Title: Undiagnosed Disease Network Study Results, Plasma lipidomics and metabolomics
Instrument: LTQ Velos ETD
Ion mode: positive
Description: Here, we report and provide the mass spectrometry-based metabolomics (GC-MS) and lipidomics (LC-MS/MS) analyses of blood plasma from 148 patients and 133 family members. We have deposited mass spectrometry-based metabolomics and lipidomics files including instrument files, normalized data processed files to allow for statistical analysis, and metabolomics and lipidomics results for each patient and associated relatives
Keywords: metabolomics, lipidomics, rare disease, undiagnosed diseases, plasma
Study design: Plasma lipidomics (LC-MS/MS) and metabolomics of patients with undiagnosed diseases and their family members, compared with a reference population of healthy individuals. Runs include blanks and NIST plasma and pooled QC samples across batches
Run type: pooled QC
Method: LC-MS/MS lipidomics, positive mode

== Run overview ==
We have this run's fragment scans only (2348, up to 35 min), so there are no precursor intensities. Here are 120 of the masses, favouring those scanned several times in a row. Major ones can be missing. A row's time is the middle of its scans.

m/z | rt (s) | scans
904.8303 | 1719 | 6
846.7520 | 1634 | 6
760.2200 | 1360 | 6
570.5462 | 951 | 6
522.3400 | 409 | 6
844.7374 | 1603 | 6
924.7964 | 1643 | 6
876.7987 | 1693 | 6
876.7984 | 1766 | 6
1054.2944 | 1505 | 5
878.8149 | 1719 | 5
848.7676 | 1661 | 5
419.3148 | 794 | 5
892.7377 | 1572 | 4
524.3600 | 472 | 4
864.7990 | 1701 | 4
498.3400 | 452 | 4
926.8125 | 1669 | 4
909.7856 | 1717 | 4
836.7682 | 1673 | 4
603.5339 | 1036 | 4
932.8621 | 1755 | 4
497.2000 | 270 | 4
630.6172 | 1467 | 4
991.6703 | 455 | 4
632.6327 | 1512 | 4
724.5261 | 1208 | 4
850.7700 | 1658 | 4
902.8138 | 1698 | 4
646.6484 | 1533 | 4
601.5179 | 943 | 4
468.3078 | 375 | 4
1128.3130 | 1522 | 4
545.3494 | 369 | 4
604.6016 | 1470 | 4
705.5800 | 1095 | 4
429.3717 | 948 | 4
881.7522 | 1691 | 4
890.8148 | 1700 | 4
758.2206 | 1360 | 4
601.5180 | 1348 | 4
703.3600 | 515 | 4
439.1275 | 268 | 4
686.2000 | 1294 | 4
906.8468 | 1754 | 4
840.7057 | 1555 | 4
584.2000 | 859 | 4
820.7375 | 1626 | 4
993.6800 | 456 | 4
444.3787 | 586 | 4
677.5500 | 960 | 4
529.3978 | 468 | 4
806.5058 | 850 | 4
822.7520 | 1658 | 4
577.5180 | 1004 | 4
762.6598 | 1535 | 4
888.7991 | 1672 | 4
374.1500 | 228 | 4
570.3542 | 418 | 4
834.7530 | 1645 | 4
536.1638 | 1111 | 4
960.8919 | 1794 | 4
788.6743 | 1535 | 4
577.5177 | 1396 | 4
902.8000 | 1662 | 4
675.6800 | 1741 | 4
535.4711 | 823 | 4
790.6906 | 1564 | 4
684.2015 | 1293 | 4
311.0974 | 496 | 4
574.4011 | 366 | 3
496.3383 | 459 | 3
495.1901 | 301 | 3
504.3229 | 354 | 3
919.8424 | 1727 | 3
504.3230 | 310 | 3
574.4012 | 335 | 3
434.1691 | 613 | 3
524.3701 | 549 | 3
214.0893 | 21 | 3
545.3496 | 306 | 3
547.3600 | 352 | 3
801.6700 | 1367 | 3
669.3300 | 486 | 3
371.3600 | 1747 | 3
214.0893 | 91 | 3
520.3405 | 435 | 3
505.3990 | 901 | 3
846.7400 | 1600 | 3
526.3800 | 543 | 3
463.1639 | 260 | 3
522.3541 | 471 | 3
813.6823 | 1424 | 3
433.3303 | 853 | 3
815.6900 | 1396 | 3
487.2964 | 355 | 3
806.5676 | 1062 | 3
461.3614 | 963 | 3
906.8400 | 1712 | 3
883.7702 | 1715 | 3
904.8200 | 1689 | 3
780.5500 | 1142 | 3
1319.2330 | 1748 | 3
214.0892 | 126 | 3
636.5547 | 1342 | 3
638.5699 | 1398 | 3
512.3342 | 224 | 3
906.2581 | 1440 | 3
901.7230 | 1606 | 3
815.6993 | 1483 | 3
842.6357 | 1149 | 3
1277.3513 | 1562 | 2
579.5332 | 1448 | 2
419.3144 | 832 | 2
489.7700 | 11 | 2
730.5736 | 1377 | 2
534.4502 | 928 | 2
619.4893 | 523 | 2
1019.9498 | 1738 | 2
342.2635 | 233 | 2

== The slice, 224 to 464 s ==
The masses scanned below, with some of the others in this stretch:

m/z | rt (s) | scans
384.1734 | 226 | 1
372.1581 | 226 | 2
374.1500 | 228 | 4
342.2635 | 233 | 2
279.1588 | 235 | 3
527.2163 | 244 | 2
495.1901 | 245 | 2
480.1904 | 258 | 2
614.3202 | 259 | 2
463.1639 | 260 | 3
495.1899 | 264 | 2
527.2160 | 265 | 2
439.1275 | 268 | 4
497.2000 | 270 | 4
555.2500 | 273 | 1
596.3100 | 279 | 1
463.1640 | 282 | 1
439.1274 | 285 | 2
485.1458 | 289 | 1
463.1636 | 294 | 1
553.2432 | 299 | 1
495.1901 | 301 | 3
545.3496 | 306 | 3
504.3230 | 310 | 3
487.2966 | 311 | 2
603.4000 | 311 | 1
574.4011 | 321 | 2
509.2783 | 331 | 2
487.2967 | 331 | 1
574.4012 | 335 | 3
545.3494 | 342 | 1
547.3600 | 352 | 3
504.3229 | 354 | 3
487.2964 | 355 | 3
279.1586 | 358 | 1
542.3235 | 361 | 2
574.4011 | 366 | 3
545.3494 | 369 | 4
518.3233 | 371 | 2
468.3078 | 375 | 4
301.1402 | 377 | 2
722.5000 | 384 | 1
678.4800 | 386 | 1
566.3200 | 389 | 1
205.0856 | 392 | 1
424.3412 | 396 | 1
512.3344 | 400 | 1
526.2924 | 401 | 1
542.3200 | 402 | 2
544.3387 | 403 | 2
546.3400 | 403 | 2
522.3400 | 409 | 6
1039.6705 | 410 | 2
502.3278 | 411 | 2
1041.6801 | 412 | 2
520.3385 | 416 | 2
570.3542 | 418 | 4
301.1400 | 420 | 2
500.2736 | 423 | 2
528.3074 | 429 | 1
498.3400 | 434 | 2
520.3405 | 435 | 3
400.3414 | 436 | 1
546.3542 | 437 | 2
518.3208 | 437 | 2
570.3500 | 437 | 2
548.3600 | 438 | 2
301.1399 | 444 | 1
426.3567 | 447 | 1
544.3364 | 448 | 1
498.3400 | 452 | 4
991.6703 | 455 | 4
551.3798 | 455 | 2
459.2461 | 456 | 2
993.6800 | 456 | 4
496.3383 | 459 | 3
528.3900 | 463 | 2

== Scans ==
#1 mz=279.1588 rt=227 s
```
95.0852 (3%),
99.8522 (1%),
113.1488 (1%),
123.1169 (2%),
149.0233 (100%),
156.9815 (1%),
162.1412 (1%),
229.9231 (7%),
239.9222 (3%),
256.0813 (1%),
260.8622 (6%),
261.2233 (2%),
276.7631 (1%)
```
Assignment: Likely formula C16H22O4 ([M+H]+, ion C16H23O4+). Estimated probability 0.86. Class: Benzene and substituted derivatives.
Fragment ions: 149.0233 = C8H5O3+

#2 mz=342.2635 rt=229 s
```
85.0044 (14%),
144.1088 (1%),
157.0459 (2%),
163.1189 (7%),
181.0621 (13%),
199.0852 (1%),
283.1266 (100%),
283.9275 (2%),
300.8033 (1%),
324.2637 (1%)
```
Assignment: Tentative composition C19H36NO4+. This scan alone may not settle the call. Some main peaks are unassigned, so the spectrum may be mixed.

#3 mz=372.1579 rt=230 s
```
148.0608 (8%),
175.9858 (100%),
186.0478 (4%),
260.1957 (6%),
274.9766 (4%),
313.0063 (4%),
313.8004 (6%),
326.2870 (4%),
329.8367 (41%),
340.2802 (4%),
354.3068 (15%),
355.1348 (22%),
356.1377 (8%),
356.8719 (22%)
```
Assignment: Tentative composition C19H23ClN5O+. This scan alone may not settle the call.

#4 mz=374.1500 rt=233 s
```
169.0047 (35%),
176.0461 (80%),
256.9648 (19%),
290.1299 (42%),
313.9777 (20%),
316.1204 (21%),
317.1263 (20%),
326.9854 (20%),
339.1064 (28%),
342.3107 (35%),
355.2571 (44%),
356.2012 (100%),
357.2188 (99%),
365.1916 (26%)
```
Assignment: Tentative composition C19H21FN3O4+. This scan alone may not settle the call.

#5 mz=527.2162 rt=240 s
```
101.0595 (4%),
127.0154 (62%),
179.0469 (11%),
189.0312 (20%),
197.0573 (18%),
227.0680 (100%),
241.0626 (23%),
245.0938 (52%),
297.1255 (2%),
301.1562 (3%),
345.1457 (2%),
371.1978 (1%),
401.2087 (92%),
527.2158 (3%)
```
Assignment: Likely formula C22H40O10P2 ([M+H]+, ion C22H41O10P2+). Estimated probability 0.81.
Fragment ions: 527.2158 = precursor | 401.2087 = C20H34O6P+ | 245.0938 = C11H18O4P+ | 241.0626 = C11H14O4P+ | 227.0680 = C7H16O6P+ | 197.0573 = C6H14O5P+ | 189.0312 = C7H10O4P+ | 179.0469 = C6H12O4P+ | 127.0154 = C2H8O4P+
Ranked candidates for C22H40O10P2 [M+H]+: 0.14 COP(=O)(OC)OCC(CO)(CO)COP(=O)(OC)Oc1ccc(C(C)(C)C)cc1C(C)(C)C (in silico) | 0.86 not listed

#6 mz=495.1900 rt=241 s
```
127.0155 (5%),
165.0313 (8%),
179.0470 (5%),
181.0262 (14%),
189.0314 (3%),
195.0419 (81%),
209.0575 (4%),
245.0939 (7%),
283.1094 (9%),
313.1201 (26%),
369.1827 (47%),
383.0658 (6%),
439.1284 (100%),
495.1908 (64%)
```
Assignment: Precursor loses C4H8 to 439.1284. Candidate ion formulas, none certain: C21H37O9P2+ 0.86. If right, neutral C21H36O9P2, [M+H]+. If C21H37O9P2+: peaks explained: 439.1284 C17H29O9P2+, 383.0658 C13H21O9P2+, 369.1827 C19H30O5P+, 313.1201 C15H22O5P+, 283.1094 C14H20O4P+, 245.0939 C11H18O4P+, 195.0419 C6H12O5P+, 181.0262 C5H10O5P+, 179.0470 C6H12O4P+, 165.0313 C5H10O4P+, 127.0155 C2H8O4P+. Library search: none.

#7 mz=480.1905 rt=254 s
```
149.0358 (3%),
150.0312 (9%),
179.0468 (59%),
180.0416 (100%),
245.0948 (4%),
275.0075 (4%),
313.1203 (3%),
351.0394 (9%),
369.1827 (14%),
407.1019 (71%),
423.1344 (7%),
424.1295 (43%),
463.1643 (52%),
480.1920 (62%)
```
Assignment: Precursor loses NH3 to 463.1643, C4H8 to 424.1295. Candidate ion formulas, none certain: C24H31N3NaO4S+ 0.11. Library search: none.

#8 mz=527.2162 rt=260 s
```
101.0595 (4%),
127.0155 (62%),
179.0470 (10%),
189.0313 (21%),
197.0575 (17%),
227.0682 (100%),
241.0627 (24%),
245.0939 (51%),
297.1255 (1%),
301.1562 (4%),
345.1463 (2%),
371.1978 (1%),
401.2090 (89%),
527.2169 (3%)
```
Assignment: Likely formula C22H40O10P2 ([M+H]+, ion C22H41O10P2+). Estimated probability 0.81.
Fragment ions: 527.2169 = precursor | 401.2090 = C20H34O6P+ | 245.0939 = C11H18O4P+ | 241.0627 = C11H14O4P+ | 227.0682 = C7H16O6P+ | 197.0575 = C6H14O5P+ | 189.0313 = C7H10O4P+ | 179.0470 = C6H12O4P+ | 127.0155 = C2H8O4P+ | 101.0595 = C5H9O2+
Ranked candidates for C22H40O10P2 [M+H]+: 0.14 COP(=O)(OC)OCC(CO)(CO)COP(=O)(OC)Oc1ccc(C(C)(C)C)cc1C(C)(C)C (in silico) | 0.86 not listed

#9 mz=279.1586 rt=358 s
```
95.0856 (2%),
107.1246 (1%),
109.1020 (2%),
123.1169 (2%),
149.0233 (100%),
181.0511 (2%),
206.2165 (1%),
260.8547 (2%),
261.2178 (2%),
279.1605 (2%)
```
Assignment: Tentatively Dibutyl phthalate, CCCCOC(=O)c1ccccc1C(=O)OCCCC or a related isomer (C16H22O4, [M+H]+). Estimated probability 0.52.
Fragment ions: 279.1605 = precursor | 149.0233 = C8H5O3+

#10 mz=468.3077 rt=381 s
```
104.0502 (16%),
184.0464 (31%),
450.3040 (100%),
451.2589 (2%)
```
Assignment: Composition C22H47NO7P+; not identified further. This scan alone may not settle the call.

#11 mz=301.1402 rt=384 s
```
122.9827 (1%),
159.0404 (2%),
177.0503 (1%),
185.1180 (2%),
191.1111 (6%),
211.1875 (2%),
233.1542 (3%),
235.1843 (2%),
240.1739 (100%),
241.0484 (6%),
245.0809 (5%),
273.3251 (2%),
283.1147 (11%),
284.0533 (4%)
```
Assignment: Composition C16H22NaO4+; not identified further. This ion alone may not settle the call. Some main peaks are unassigned, so the spectrum may be mixed.

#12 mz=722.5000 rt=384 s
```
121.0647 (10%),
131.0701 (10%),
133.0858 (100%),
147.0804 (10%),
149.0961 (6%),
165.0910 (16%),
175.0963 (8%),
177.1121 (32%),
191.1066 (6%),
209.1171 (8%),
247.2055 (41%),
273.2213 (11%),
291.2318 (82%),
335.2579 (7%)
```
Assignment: Tentatively CCCCCCCCCc1ccc(OCCOCCOCCOCCOCCOCCOCCOCCOCCOCCOCCO)cc1 or a related isomer (C37H68O12, [M+NH4]+). Estimated probability 0.53. Class: Phenol ethers.
Fragment ions: 335.2579 = C21H35O3+ | 291.2318 = C19H31O2+ | 273.2213 = C19H29O+ | 247.2055 = C17H27O+ | 209.1171 = C12H17O3+ | 191.1066 = C12H15O2+ | 177.1121 = C8H17O4+ | 175.0963 = C8H15O4+ | 165.0910 = C10H13O2+ | 149.0961 = C10H13O+ | 147.0804 = C10H11O+ | 133.0858 = C6H13O3+ | 131.0701 = C6H11O3+ | 121.0647 = C8H9O+
Ranked candidates for C37H68O12 [M+NH4]+: 0.39 CCCCCCCCCc1ccc(OCCOCCOCCOCCOCCOCCOCCOCCOCCOCCOCCO)cc1 | 0.05 CCCCCCC(C)(C)c1ccc(OCCOCCOCCOCCOCCOCCOCCOCCOCCOCCOCCO)cc1 | 0.05 CCC(C)CCC(CC)c1ccc(OCCOCCOCCOCCOCCOCCOCCOCCOCCOCCOCCO)cc1 | 0.04 CCCCCC(C)(CC)c1ccc(OCCOCCOCCOCCOCCOCCOCCOCCOCCOCCOCCO)cc1 | 0.47 not listed

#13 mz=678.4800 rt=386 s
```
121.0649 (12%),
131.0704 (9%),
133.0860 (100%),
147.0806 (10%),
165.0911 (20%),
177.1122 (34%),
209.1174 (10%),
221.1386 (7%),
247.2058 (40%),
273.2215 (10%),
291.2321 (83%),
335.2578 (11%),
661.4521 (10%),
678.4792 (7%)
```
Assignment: Tentatively CCCCCCCCCc1ccc(OCCOCCOCCOCCOCCOCCOCCOCCOCCOCCO)cc1 or a related isomer (C35H64O11, [M+NH4]+). Estimated probability 0.53.
Fragment ions: 678.4792 = precursor | 661.4521 = C35H65O11+ | 335.2578 = C21H35O3+ | 291.2321 = C19H31O2+ | 273.2215 = C19H29O+ | 247.2058 = C17H27O+ | 221.1386 = C10H21O5+ | 209.1174 = C12H17O3+ | 177.1122 = C8H17O4+ | 165.0911 = C10H13O2+ | 147.0806 = C10H11O+ | 133.0860 = C6H13O3+ | 131.0704 = C6H11O3+ | 121.0649 = C8H9O+
Ranked candidates for C35H64O11 [M+NH4]+: 0.34 CCCCCCCCCc1ccc(OCCOCCOCCOCCOCCOCCOCCOCCOCCOCCO)cc1 | 0.06 CC(C)CC(C)CC(C)c1ccc(OCCOCCOCCOCCOCCOCCOCCOCCOCCOCCO)cc1 | 0.06 CCC(C)CCC(CC)c1ccc(OCCOCCOCCOCCOCCOCCOCCOCCOCCOCCO)cc1 | 0.04 CCCCCCC(C)(C)c1ccc(OCCOCCOCCOCCOCCOCCOCCOCCOCCOCCO)cc1 | 0.03 CC(C)CCCCCCc1ccc(OCCOCCOCCOCCOCCOCCOCCOCCOCCOCCO)cc1 | 0.47 not listed

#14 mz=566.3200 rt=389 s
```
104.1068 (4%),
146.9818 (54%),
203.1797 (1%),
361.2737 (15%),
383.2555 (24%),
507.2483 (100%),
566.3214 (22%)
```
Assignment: Probably LPC 20:4, C28H50NO7P, as [M+Na]+. Estimated probability 0.85.
Fragment ions: 566.3214 = precursor | 507.2483 = C25H41NaO7P+ | 361.2737 = C23H37O3+ | 146.9818 = C2H5NaO4P+ | 104.1068 = C5H14NO+

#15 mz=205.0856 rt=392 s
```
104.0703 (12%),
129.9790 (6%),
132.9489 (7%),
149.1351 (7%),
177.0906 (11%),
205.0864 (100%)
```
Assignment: Composition C12H13O3+; not identified further. This scan alone may not settle the call.

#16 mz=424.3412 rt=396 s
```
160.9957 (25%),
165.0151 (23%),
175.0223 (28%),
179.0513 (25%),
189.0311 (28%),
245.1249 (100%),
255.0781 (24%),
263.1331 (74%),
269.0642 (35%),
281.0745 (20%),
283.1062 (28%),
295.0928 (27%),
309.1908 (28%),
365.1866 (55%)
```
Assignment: Tentative composition C25H46NO4+.

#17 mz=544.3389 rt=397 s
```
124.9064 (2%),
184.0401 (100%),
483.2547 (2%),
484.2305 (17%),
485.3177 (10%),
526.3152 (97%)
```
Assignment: Tentative composition C28H51NO7P+. This scan alone may not settle the call. Some main peaks are unassigned, so the spectrum may be mixed.

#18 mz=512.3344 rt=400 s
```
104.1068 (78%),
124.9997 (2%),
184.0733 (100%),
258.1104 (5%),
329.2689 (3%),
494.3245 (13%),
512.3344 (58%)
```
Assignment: A weak lead: LPC 16:0;O, C24H50NO8P, [M+H]+. Estimated probability 0.97.
Fragment ions: 512.3344 = precursor | 494.3245 = C24H49NO7P+ | 258.1104 = C8H21NO6P+ | 184.0733 = C5H15NO4P+ | 104.1068 = C5H14NO+

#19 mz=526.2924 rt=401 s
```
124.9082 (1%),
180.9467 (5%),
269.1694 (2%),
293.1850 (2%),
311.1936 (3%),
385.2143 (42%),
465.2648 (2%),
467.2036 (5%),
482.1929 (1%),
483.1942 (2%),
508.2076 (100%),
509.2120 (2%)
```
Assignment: Tentative composition C30H36N7O2+. This scan alone may not settle the call. Some main peaks are unassigned, so the spectrum may be mixed.

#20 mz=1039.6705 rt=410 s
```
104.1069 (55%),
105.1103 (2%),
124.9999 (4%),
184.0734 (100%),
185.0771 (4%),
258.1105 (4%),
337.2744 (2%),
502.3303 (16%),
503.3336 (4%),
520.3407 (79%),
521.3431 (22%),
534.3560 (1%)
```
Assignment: Tentative composition C52H101N2O14P2+. Estimated probability 0.84.
Fragment ions: 184.0734 = C5H15NO4P+ | 104.1069 = C5H14NO+

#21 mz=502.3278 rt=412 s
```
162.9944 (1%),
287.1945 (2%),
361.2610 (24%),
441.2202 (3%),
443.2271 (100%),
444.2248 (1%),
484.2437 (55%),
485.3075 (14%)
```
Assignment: Tentative composition C26H49NO6P+. This scan alone may not settle the call.

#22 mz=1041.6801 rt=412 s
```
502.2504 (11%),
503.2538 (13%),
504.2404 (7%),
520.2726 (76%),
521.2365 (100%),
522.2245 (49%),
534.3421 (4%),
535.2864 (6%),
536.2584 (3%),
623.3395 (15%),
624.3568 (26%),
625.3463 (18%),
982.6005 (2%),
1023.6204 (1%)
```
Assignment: Tentative composition C52H101N2O14P2+. The selected precursor is its M+2 isotope peak.

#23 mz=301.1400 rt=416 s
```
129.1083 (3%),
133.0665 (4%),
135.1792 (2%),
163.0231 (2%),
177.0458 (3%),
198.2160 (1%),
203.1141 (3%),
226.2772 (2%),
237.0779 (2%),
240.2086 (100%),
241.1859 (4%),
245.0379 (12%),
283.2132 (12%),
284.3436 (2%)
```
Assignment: Composition C16H22NaO4+; not identified further. This ion alone may not settle the call.

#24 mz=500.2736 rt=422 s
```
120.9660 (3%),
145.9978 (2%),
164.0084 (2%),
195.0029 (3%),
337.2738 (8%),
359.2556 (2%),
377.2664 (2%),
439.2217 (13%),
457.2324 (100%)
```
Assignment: A weak lead: LPE 18:2, C23H44NO7P, [M+Na]+. Estimated probability 0.53.
Fragment ions: 457.2324 = C21H39NaO7P+ | 439.2217 = C21H37NaO6P+ | 337.2738 = C21H37O3+

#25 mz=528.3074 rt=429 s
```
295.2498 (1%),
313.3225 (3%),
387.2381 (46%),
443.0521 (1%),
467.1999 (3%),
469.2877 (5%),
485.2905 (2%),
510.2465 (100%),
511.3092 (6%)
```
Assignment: Tentative composition C27H47NO7P+. This scan alone may not settle the call. Some main peaks are unassigned, so the spectrum may be mixed.

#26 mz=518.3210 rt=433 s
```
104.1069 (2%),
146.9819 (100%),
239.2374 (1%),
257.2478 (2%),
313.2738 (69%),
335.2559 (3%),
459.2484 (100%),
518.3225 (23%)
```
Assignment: A weak lead: LPC 16:0, C24H50NO7P, [M+Na]+. Estimated probability 0.64.
Fragment ions: 518.3225 = precursor | 459.2484 = C21H41NaO7P+ | 313.2738 = C19H37O3+ | 146.9819 = C2H5NaO4P+

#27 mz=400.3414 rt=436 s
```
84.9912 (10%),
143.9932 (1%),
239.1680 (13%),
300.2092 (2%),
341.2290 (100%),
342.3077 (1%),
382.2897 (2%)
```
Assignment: Composition C23H46NO4+; not identified further. This scan alone may not settle the call. Some main peaks are unassigned, so the spectrum may be mixed.

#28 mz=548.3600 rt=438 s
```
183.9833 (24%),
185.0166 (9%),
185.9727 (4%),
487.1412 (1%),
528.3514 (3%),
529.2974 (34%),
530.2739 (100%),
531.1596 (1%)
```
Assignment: Tentative composition C28H53NO7P+. The selected precursor is its M+2 isotope peak.

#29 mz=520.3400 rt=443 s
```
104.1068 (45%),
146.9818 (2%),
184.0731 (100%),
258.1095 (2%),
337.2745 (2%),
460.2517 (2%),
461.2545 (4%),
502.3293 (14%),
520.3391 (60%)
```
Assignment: Likely formula C26H50NO7P ([M+H]+, ion C26H51NO7P+). Estimated probability 0.96. Class: Glycerophospholipids.
Fragment ions: 520.3391 = precursor | 502.3293 = C26H49NO6P+ | 184.0731 = C5H15NO4P+ | 104.1068 = C5H14NO+

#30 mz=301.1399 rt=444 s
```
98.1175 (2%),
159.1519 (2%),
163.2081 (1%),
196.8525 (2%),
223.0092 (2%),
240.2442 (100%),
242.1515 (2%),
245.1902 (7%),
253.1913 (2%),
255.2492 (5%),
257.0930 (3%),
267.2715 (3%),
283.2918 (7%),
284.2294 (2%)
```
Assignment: Tentative composition C16H22NaO4+. This ion alone may not settle the call.

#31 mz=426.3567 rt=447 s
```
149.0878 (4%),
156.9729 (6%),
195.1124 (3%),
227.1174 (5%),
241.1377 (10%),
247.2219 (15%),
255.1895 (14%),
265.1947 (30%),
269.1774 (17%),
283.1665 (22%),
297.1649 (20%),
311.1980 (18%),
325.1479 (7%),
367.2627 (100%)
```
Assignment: Tentative composition C25H48NO4+. This scan alone may not settle the call. Some main peaks are unassigned, so the spectrum may be mixed.

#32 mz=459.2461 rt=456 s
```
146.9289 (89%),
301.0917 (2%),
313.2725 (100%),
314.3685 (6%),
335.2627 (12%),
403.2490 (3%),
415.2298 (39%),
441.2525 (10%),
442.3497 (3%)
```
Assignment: Tentative composition C21H41NaO7P+. This scan alone may not settle the call.

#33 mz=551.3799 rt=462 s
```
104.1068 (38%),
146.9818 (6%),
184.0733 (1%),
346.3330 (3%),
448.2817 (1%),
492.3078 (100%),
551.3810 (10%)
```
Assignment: Precursor loses C3H9N to 492.3078. Low-mass fragments fit 104.1068 C5H14NO+. No formula scored well. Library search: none.

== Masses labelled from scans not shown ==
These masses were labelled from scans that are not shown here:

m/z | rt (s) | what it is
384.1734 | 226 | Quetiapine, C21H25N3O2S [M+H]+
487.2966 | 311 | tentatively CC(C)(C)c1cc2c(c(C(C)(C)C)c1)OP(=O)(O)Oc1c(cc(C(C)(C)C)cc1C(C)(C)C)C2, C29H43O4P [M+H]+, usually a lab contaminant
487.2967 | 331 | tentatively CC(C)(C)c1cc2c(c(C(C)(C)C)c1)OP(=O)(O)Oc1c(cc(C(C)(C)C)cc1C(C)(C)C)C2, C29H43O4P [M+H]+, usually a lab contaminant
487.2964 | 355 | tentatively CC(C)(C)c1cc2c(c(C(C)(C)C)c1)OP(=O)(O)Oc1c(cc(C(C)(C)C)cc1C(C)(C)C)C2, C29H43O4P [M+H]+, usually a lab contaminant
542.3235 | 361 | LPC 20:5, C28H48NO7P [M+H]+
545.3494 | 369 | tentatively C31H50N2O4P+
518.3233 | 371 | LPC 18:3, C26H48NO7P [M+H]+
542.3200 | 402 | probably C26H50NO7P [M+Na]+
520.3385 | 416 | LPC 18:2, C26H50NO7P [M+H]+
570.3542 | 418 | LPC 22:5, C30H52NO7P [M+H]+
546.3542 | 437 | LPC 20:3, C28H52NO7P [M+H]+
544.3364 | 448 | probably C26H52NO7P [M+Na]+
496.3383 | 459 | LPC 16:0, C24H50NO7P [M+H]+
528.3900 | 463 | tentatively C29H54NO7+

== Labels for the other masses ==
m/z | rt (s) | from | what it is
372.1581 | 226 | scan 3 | tentatively C19H23ClN5O+
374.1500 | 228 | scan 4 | tentatively C19H21FN3O4+
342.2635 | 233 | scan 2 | tentatively C19H36NO4+ (the spectrum may be mixed)
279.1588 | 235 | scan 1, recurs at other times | probably C16H22O4 [M+H]+ (perhaps background, or a peak's tail)
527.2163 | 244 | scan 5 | probably C22H40O10P2 [M+H]+
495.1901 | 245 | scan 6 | no label
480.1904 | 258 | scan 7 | no label
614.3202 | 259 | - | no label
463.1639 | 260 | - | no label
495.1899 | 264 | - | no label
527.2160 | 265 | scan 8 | probably C22H40O10P2 [M+H]+
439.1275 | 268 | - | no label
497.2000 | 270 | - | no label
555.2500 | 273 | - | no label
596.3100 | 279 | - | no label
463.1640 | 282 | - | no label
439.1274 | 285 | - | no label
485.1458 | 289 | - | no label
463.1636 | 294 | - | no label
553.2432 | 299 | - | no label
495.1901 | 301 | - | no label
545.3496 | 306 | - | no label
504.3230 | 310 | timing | probably [M+NH4]+ of the molecule that gives 487.2966 (C29H43O4P), usually a lab contaminant
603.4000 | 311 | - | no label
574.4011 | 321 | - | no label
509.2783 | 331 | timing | probably [M+Na]+ of the molecule that gives 487.2967 (C29H43O4P), usually a lab contaminant
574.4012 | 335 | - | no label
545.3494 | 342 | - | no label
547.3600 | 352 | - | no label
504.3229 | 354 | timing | probably [M+NH4]+ of the molecule that gives 487.2964 (C29H43O4P), usually a lab contaminant
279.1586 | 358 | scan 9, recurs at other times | tentatively Dibutyl phthalate or an isomer, C16H22O4 [M+H]+, usually a lab contaminant (perhaps background, or a peak's tail)
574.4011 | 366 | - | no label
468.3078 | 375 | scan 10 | probably C22H47NO7P+
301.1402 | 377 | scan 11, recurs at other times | probably C16H22NaO4+ (the spectrum may be mixed) (perhaps background, or a peak's tail)
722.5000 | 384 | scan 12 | tentatively CCCCCCCCCc1ccc(OCCOCCOCCOCCOCCOCCOCCOCCOCCOCCOCCO)cc1 or an isomer, C37H68O12 [M+NH4]+, usually a lab contaminant
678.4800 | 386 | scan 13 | tentatively CCCCCCCCCc1ccc(OCCOCCOCCOCCOCCOCCOCCOCCOCCOCCO)cc1 or an isomer, C35H64O11 [M+NH4]+, usually a lab contaminant
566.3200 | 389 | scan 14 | likely LPC 20:4, C28H50NO7P [M+Na]+
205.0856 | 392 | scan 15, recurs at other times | probably C12H13O3+ (perhaps background, or a peak's tail)
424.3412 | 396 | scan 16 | tentatively C25H46NO4+
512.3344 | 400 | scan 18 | tentatively LPC 16:0;O, C24H50NO8P [M+H]+
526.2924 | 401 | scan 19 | tentatively C30H36N7O2+ (the spectrum may be mixed)
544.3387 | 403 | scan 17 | tentatively C28H51NO7P+ (the spectrum may be mixed)
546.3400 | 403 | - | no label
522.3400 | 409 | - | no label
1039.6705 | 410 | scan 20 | tentatively C52H101N2O14P2+
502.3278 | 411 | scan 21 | tentatively C26H49NO6P+
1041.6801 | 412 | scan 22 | perhaps an isotope peak of C52H101N2O14P2+
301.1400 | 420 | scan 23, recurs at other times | probably C16H22NaO4+ (perhaps background, or a peak's tail)
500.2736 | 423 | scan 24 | tentatively LPE 18:2, C23H44NO7P [M+Na]+
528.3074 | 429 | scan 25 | tentatively C27H47NO7P+ (the spectrum may be mixed)
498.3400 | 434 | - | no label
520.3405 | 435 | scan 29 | probably C26H50NO7P [M+H]+
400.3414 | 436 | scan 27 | probably C23H46NO4+ (the spectrum may be mixed)
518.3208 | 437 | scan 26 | tentatively LPC 16:0, C24H50NO7P [M+Na]+
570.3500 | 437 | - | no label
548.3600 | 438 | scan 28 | perhaps an isotope peak of C28H53NO7P+
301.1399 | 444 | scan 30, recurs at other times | tentatively C16H22NaO4+ (perhaps background, or a peak's tail)
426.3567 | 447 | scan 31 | tentatively C25H48NO4+ (the spectrum may be mixed)
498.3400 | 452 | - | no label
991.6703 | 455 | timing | probably [2M+H]+ of the molecule that gives 496.3383 (LPC 16:0)
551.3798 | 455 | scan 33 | no label
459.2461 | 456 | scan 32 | tentatively C21H41NaO7P+
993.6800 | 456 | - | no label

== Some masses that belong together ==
- At 311 s, 2 masses probably come from one molecule, tentatively CC(C)(C)c1cc2c(c(C(C)(C)C)c1)OP(=O)(O)Oc1c(cc(C(C)(C)C)cc1C(C)(C)C)C2 (C29H43O4P), usually a lab contaminant: 487.2966 [M+H]+ and 504.3230 [M+NH4]+.
- At 331 s, 2 masses probably come from one molecule, tentatively CC(C)(C)c1cc2c(c(C(C)(C)C)c1)OP(=O)(O)Oc1c(cc(C(C)(C)C)cc1C(C)(C)C)C2 (C29H43O4P), usually a lab contaminant: 487.2967 [M+H]+ and 509.2783 [M+Na]+.
- At 355 s, 2 masses probably come from one molecule, tentatively CC(C)(C)c1cc2c(c(C(C)(C)C)c1)OP(=O)(O)Oc1c(cc(C(C)(C)C)cc1C(C)(C)C)C2 (C29H43O4P), usually a lab contaminant: 487.2964 [M+H]+ and 504.3229 [M+NH4]+.
- At 459 s, 2 masses probably come from one molecule, LPC 16:0 (C24H50NO7P): 496.3383 [M+H]+ and 991.6703 [2M+H]+.